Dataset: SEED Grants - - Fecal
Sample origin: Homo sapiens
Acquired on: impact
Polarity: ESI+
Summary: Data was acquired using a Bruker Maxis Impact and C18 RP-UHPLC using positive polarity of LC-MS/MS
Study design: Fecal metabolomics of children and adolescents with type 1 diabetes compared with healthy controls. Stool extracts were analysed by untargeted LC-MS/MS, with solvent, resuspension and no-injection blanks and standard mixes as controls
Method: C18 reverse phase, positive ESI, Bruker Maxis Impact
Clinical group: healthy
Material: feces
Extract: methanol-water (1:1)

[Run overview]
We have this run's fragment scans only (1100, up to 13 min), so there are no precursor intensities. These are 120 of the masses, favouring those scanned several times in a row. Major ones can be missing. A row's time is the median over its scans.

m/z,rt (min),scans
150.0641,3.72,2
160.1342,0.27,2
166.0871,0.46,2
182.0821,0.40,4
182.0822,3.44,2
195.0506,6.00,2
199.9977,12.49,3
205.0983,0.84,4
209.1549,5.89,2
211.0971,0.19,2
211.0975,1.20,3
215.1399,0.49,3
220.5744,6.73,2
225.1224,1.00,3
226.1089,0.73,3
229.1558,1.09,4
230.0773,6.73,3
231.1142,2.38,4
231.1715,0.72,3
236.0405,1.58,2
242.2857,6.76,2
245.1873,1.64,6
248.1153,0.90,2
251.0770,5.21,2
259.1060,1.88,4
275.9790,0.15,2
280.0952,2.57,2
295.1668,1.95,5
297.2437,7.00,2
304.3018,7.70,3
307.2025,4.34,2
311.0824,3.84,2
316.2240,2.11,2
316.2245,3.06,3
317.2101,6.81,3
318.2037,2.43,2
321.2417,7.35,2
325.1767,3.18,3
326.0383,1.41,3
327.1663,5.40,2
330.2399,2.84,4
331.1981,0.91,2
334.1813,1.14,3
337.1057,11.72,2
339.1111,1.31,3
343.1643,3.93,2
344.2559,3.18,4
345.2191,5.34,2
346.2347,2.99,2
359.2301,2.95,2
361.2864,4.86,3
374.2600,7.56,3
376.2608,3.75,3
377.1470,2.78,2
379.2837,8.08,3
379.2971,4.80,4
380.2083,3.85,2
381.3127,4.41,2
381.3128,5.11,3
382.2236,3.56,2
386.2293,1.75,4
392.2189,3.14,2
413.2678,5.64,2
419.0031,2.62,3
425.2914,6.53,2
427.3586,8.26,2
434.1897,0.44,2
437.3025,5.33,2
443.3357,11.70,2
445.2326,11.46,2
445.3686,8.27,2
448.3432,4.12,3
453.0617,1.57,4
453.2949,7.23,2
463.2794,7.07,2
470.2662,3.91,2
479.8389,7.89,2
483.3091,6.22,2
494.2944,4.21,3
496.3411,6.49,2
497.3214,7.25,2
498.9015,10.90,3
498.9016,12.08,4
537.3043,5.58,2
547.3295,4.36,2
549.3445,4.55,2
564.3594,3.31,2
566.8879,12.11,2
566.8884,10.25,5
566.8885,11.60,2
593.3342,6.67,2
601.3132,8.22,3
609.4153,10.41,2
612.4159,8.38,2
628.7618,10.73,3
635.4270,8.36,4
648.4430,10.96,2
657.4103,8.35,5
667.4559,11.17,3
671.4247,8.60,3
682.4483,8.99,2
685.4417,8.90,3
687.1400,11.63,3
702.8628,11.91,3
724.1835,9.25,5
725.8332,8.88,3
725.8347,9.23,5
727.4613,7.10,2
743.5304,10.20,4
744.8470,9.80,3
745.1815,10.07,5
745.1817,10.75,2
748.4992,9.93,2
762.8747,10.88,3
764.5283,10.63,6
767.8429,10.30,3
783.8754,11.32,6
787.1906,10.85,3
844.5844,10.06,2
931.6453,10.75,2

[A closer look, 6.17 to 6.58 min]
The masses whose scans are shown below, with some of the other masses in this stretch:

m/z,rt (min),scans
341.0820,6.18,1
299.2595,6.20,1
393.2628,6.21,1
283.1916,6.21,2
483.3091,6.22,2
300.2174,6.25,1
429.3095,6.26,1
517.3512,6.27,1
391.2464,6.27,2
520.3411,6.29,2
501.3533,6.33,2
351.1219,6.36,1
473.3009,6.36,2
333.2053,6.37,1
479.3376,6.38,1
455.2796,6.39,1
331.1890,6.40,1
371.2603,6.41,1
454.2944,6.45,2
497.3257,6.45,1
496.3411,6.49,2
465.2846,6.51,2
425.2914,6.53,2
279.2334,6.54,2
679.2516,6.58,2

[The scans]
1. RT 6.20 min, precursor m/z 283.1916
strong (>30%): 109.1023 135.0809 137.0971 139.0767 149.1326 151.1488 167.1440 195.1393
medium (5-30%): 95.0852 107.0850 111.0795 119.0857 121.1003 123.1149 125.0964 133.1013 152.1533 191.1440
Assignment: C16H27O4+; most likely C16H26O4 as [M+H]+. No structure assigned. Estimated probability 0.92.
Fragment ions:
95.0852: C7H11+
107.0850: C8H11+
109.1023: C8H13+
119.0857: C9H11+
125.0964: C8H13O+
133.1013: C10H13+
135.0809: C9H11O+
137.0971: C9H13O+
139.0767: C8H11O2+
149.1326: C11H17+
151.1488: C11H19+
167.1440: C11H19O+
191.1440: C13H19O+ (C3H8O3 lost)
195.1393: C12H19O2+ (C4H8O2 lost)

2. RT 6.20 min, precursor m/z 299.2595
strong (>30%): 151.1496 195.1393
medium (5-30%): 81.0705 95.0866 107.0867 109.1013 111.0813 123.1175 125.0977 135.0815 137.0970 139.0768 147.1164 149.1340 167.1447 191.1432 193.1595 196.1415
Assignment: C18H35O3+; most likely C18H34O3 as [M+H]+. No structure assigned. Estimated probability 0.72.
Fragment ions:
81.0705: C6H9+
95.0866: C7H11+
107.0867: C8H11+
109.1013: C8H13+
111.0813: C7H11O+
123.1175: C9H15+
125.0977: C8H13O+
135.0815: C9H11O+
137.0970: C9H13O+
139.0768: C8H11O2+
149.1340: C11H17+
151.1496: C11H19+
167.1447: C11H19O+

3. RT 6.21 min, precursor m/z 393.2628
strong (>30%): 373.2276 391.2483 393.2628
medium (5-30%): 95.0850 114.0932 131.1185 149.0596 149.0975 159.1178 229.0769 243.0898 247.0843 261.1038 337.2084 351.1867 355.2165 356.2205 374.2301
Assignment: Low-mass fragments fit 159.1178 C12H15+, 149.0975 C10H13O+, 114.0932 C6H12NO+.

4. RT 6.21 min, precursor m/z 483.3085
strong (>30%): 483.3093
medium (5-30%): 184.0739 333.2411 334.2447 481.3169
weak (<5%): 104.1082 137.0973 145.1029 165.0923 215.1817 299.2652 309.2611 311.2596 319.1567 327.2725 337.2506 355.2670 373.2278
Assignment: Low-mass fragments fit 145.1029 C11H13+, 104.1082 C5H14NO+.

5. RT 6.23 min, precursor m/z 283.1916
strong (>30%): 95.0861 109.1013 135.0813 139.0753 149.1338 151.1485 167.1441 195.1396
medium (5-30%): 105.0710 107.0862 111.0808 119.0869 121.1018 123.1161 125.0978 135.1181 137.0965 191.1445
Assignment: C16H27O4+; most likely C16H26O4 as [M+H]+. No structure assigned. Estimated probability 0.92.
Fragment ions:
95.0861: C7H11+
105.0710: C8H9+
107.0862: C8H11+
109.1013: C8H13+
111.0808: C7H11O+
119.0869: C9H11+
121.1018: C9H13+
125.0978: C8H13O+
135.0813: C9H11O+
135.1181: C10H15+
137.0965: C9H13O+
139.0753: C8H11O2+
149.1338: C11H17+
151.1485: C11H19+
167.1441: C11H19O+
191.1445: C13H19O+ (C3H8O3 lost)
195.1396: C12H19O2+ (C4H8O2 lost)

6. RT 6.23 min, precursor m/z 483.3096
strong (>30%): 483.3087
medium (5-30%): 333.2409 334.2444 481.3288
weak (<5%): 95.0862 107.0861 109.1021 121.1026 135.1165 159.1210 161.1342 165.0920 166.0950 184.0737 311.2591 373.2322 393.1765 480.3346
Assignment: Low-mass fragments fit 161.1342 C12H17+, 121.1026 C9H13+, 109.1021 C8H13+, 107.0861 C8H11+, 95.0862 C7H11+.

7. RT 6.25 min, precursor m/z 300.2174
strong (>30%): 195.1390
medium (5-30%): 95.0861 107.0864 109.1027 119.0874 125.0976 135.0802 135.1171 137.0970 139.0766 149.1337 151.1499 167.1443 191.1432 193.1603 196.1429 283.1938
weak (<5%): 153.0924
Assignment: Appears at about the same time as scan 1, and together they fit one molecule, C16H26O4, as [M+H]+ there and [M+NH4]+ here. So this ion is probably C16H30NO4+.
Fragment ions:
95.0861: C7H11+
107.0864: C8H11+
109.1027: C8H13+
125.0976: C8H13O+
135.0802: C9H11O+
135.1171: C10H15+
137.0970: C9H13O+
139.0766: C8H11O2+
149.1337: C11H17+
151.1499: C11H19+
153.0924: C9H13O2+
167.1443: C11H19O+
191.1432: C13H19O+
193.1603: C13H21O+
195.1390: C12H19O2+
283.1938: C16H27O4+ (NH3 lost)

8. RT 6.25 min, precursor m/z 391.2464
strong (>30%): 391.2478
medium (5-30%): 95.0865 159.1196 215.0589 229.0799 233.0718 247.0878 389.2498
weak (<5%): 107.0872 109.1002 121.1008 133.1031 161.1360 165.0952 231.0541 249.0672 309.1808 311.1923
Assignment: Ion formula probably C21H36NaO5+. Another ion of the same compound would help confirm this.

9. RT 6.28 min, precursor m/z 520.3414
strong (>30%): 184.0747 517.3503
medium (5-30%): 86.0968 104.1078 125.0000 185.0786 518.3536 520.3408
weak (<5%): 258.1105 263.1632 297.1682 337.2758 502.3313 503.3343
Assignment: [M+H]+ of LPC 18:2, C26H50NO7P (rule-based lipid annotation).
Fragment ions:
86.0968: C5H12N+
104.1078: C5H14NO+
125.0000: C2H6O4P+
184.0747: C5H15NO4P+
520.3408: C26H51NO7P+ (precursor)

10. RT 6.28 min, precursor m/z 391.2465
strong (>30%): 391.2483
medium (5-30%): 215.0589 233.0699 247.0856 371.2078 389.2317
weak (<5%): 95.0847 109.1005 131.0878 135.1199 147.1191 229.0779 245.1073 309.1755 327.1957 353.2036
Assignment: Composition C21H36NaO5+; not identified further. Another ion of the same compound would help confirm this.

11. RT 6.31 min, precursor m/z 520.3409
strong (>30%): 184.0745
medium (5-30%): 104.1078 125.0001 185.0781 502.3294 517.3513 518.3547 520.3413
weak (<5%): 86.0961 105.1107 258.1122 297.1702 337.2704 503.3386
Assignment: lysophosphatidylcholine; LPC 18:2; C26H50NO7P; [M+H]+.
Fragment ions:
86.0961: C5H12N+
104.1078: C5H14NO+
125.0001: C2H6O4P+
184.0745: C5H15NO4P+
502.3294: C26H49NO6P+ (H2O lost)
520.3413: C26H51NO7P+ (precursor)

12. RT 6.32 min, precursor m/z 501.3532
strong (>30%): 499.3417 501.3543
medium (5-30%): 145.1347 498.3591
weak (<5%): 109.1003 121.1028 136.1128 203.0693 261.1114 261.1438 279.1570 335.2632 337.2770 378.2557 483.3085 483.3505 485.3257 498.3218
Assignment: Low-mass fragments fit 136.1128 C9H14N+, 121.1028 C9H13+.

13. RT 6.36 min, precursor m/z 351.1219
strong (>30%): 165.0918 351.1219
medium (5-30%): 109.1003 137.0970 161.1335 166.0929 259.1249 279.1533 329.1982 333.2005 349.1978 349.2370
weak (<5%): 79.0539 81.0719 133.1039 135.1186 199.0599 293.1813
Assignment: Tentatively 2-(2-benzoyloxyethoxy)ethyl 4-methylbenzoate, Cc1ccc(C(=O)OCCOCCOC(=O)c2ccccc2)cc1 (C19H20O5, [M+Na]+). Estimated probability 0.55. Likely class: Benzene and substituted derivatives. Another ion of the same compound would help confirm this.
Fragment ions:
79.0539: C6H7+
135.1186: C10H15+
137.0970: C9H13O+
161.1335: C12H17+
165.0918: C10H13O2+
351.1219: C19H20NaO5+ (precursor)

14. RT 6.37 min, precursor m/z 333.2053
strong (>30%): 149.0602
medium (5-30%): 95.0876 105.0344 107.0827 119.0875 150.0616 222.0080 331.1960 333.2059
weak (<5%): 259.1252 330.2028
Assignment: Ion formula probably C18H30NaO4+. Another ion of the same compound would help confirm this. Estimated probability 0.74.
Fragment ions:
105.0344: C7H5O+
149.0602: C9H9O2+
333.2059: C18H30NaO4+ (precursor)

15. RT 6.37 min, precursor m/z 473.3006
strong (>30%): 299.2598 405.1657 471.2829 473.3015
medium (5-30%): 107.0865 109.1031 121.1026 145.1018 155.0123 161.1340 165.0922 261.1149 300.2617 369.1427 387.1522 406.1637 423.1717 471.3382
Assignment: Low-mass fragments fit 161.1340 C12H17+, 145.1018 C11H13+, 121.1026 C9H13+, 107.0865 C8H11+.

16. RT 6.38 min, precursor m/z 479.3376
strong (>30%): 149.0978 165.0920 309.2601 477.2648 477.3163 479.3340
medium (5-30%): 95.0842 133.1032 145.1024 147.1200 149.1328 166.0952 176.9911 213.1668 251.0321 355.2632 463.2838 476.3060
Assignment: Low-mass fragments fit 149.1328 C11H17+, 149.0978 C10H13O+, 145.1024 C11H13+.

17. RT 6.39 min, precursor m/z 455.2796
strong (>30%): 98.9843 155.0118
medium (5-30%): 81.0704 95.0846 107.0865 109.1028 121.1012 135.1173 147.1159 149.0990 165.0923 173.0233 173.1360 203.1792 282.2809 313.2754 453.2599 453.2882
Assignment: C21H44O8P+; most likely C21H43O8P as [M+H]+. No structure assigned. Estimated probability 0.88. Likely class: Glycerophospholipids. A better scan would help confirm this.
Fragment ions:
81.0704: C6H9+
98.9843: H4O4P+
107.0865: C8H11+
109.1028: C8H13+
121.1012: C9H13+
135.1173: C10H15+
155.0118: C3H8O5P+
165.0923: C10H13O2+
203.1792: C15H23+
313.2754: C19H37O3+
Structure candidates for C21H43O8P [M+H]+, most likely first:
CCCCCCCCCCCCCCCC(=O)OCC(O)COP(=O)(O)OCCO (in silico), p=0.14
CCCCCCCCCCCCCC(=O)OCC(O)COP(=O)(O)OCC(O)CC, p=0.06
CCCCCCCCCCCCCCCC(=O)OCC(COP(=O)(O)O)OCCO, p=0.04
something else, p=0.76

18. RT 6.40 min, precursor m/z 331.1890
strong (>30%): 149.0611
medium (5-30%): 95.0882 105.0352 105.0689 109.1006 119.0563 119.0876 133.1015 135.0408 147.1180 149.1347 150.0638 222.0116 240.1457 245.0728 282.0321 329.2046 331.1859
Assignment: Ion formula probably C18H28NaO4+. Estimated probability 0.55.
Fragment ions:
105.0352: C7H5O+
109.1006: C8H13+
133.1015: C10H13+
147.1180: C11H15+
149.0611: C9H9O2+
331.1859: C18H28NaO4+ (precursor)

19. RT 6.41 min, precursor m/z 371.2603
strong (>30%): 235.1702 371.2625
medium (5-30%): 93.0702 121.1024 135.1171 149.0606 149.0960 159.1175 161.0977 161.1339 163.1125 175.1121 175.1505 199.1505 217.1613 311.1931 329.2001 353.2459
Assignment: Likely 3-oxochola-4,6-dien-24-oate, CC(CCC(=O)O)C1CCC2C3C=CC4=CC(=O)CCC4(C)C3CCC12C (C24H34O3, [M+H]+). Estimated probability 0.82.
Fragment ions:
93.0702: C7H9+
121.1024: C9H13+
135.1171: C10H15+
149.0606: C9H9O2+
149.0960: C10H13O+
159.1175: C12H15+
161.0977: C11H13O+
161.1339: C12H17+
163.1125: C11H15O+
175.1121: C12H15O+
199.1505: C15H19+
217.1613: C15H21O+
235.1702: C15H23O2+
Structure candidates for C24H34O3 [M+H]+, most likely first:
3-oxochola-4,6-dien-24-oate, CC(CCC(=O)O)C1CCC2C3C=CC4=CC(=O)CCC4(C)C3CCC12C, p=0.82
C=CCC1CC2=CC(=O)CCC2(C)C2CCC3(C)C(CC(=O)O)CCC3C12, p=0.03
something else, p=0.15

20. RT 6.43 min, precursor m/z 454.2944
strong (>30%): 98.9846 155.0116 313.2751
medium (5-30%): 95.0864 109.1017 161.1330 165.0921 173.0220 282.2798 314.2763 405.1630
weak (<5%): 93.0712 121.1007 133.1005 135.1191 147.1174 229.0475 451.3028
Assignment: LPE 16:0, C21H44NO7P, [M+H]+; lysophosphatidylethanolamine by its class-specific fragments.
Fragment ions:
93.0712: C7H9+
95.0864: C7H11+
98.9846: H4O4P+
109.1017: C8H13+
121.1007: C9H13+
147.1174: C11H15+
155.0116: C3H8O5P+
161.1330: C12H17+
165.0921: C10H13O2+
173.0220: C3H10O6P+
282.2798: C18H36NO+
313.2751: C19H37O3+

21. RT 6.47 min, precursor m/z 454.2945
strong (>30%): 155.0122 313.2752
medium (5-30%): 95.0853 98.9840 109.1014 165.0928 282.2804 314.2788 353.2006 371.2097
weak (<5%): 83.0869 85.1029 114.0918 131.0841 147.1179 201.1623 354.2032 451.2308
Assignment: LPE 16:0, C21H44NO7P, [M+H]+; lysophosphatidylethanolamine by its class-specific fragments.
Fragment ions:
95.0853: C7H11+
98.9840: H4O4P+
109.1014: C8H13+
155.0122: C3H8O5P+
165.0928: C10H13O2+
282.2804: C18H36NO+
313.2752: C19H37O3+

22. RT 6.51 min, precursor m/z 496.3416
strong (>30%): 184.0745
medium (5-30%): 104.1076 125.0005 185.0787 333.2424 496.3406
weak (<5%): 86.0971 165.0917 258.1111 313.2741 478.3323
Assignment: LPC 16:0, C24H50NO7P, [M+H]+; lysophosphatidylcholine by its class-specific fragments.
Fragment ions:
86.0971: C5H12N+
104.1076: C5H14NO+
125.0005: C2H6O4P+
184.0745: C5H15NO4P+
313.2741: C19H37O3+
333.2424: C21H33O3+
478.3323: C24H49NO6P+ (H2O lost)

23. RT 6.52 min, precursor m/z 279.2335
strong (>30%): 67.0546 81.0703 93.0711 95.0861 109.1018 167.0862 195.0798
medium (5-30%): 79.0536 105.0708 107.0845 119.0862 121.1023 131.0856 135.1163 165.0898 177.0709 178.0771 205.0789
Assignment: Composition C18H31O2+; not identified further. Estimated probability 1.00.
Fragment ions:
67.0546: C5H7+
79.0536: C6H7+
81.0703: C6H9+
93.0711: C7H9+
95.0861: C7H11+
105.0708: C8H9+
109.1018: C8H13+
119.0862: C9H11+
121.1023: C9H13+
131.0856: C10H11+

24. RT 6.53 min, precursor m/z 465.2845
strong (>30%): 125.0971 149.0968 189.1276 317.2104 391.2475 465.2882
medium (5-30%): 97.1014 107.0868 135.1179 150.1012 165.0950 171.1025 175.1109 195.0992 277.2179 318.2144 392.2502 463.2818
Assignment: Low-mass fragments fit 135.1179 C10H15+, 107.0868 C8H11+, 97.1014 C7H13+.

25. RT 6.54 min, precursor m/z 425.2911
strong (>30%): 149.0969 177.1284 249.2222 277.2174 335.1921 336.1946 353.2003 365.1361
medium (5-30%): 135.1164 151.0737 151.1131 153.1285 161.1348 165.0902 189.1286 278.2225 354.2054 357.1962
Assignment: Ion formula probably C24H41O6+. Estimated probability 0.53.
Fragment ions:
135.1164: C10H15+
149.0969: C10H13O+
151.1131: C10H15O+
153.1285: C10H17O+
177.1284: C12H17O+
189.1286: C13H17O+
249.2222: C17H29O+
277.2174: C18H29O2+
336.1946: C19H28O5+•
353.2003: C19H29O6+ (C5H12 lost)
Structure candidates for C24H40O6 [M+H]+, most likely first:
muqubilone, CC(=O)CCCC(C)(C)C(=O)CCC(C)=CCCC1(C)CCC(C(C)C(=O)O)OO1, p=0.28
something else, p=0.72

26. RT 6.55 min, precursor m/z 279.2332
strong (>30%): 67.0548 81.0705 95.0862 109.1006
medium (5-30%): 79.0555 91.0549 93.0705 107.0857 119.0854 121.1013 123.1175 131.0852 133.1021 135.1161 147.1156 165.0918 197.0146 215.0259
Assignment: Composition C18H31O2+; not identified further. Estimated probability 1.00.
Fragment ions:
67.0548: C5H7+
79.0555: C6H7+
81.0705: C6H9+
91.0549: C7H7+
93.0705: C7H9+
95.0862: C7H11+
107.0857: C8H11+
109.1006: C8H13+
119.0854: C9H11+
121.1013: C9H13+
123.1175: C9H15+
131.0852: C10H11+
133.1021: C10H13+
165.0918: C10H13O2+

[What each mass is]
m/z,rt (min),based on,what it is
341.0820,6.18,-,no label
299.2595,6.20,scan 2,probably C18H34O3 [M+H]+
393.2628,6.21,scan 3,no label
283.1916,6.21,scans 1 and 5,probably C16H26O4 [M+H]+
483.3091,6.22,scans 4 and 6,no label
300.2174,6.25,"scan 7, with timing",probably [M+NH4]+ of the molecule that gives 283.1916 (C16H26O4)
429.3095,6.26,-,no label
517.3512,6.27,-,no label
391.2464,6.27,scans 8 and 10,tentatively C21H36NaO5+
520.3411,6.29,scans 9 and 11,"LPC 18:2, C26H50NO7P [M+H]+"
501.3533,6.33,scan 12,no label
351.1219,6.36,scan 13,"tentatively 2-(2-benzoyloxyethoxy)ethyl 4-methylbenzoate, C19H20O5 [M+Na]+, usually a lab contaminant"
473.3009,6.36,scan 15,no label
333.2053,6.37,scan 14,tentatively C18H30NaO4+
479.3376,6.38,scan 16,no label
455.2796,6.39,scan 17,probably C21H43O8P [M+H]+
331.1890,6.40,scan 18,tentatively C18H28NaO4+
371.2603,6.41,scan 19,"likely 3-oxochola-4,6-dien-24-oate, C24H34O3 [M+H]+"
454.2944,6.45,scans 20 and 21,"LPE 16:0, C21H44NO7P [M+H]+"
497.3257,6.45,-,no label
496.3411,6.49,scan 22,"LPC 16:0, C24H50NO7P [M+H]+"
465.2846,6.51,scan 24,no label
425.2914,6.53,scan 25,tentatively C24H41O6+
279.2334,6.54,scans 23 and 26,C18H31O2+
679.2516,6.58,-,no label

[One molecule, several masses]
- At 6.21 min, 2 masses probably come from one molecule, C16H26O4: 283.1916 [M+H]+ and 300.2174 [M+NH4]+.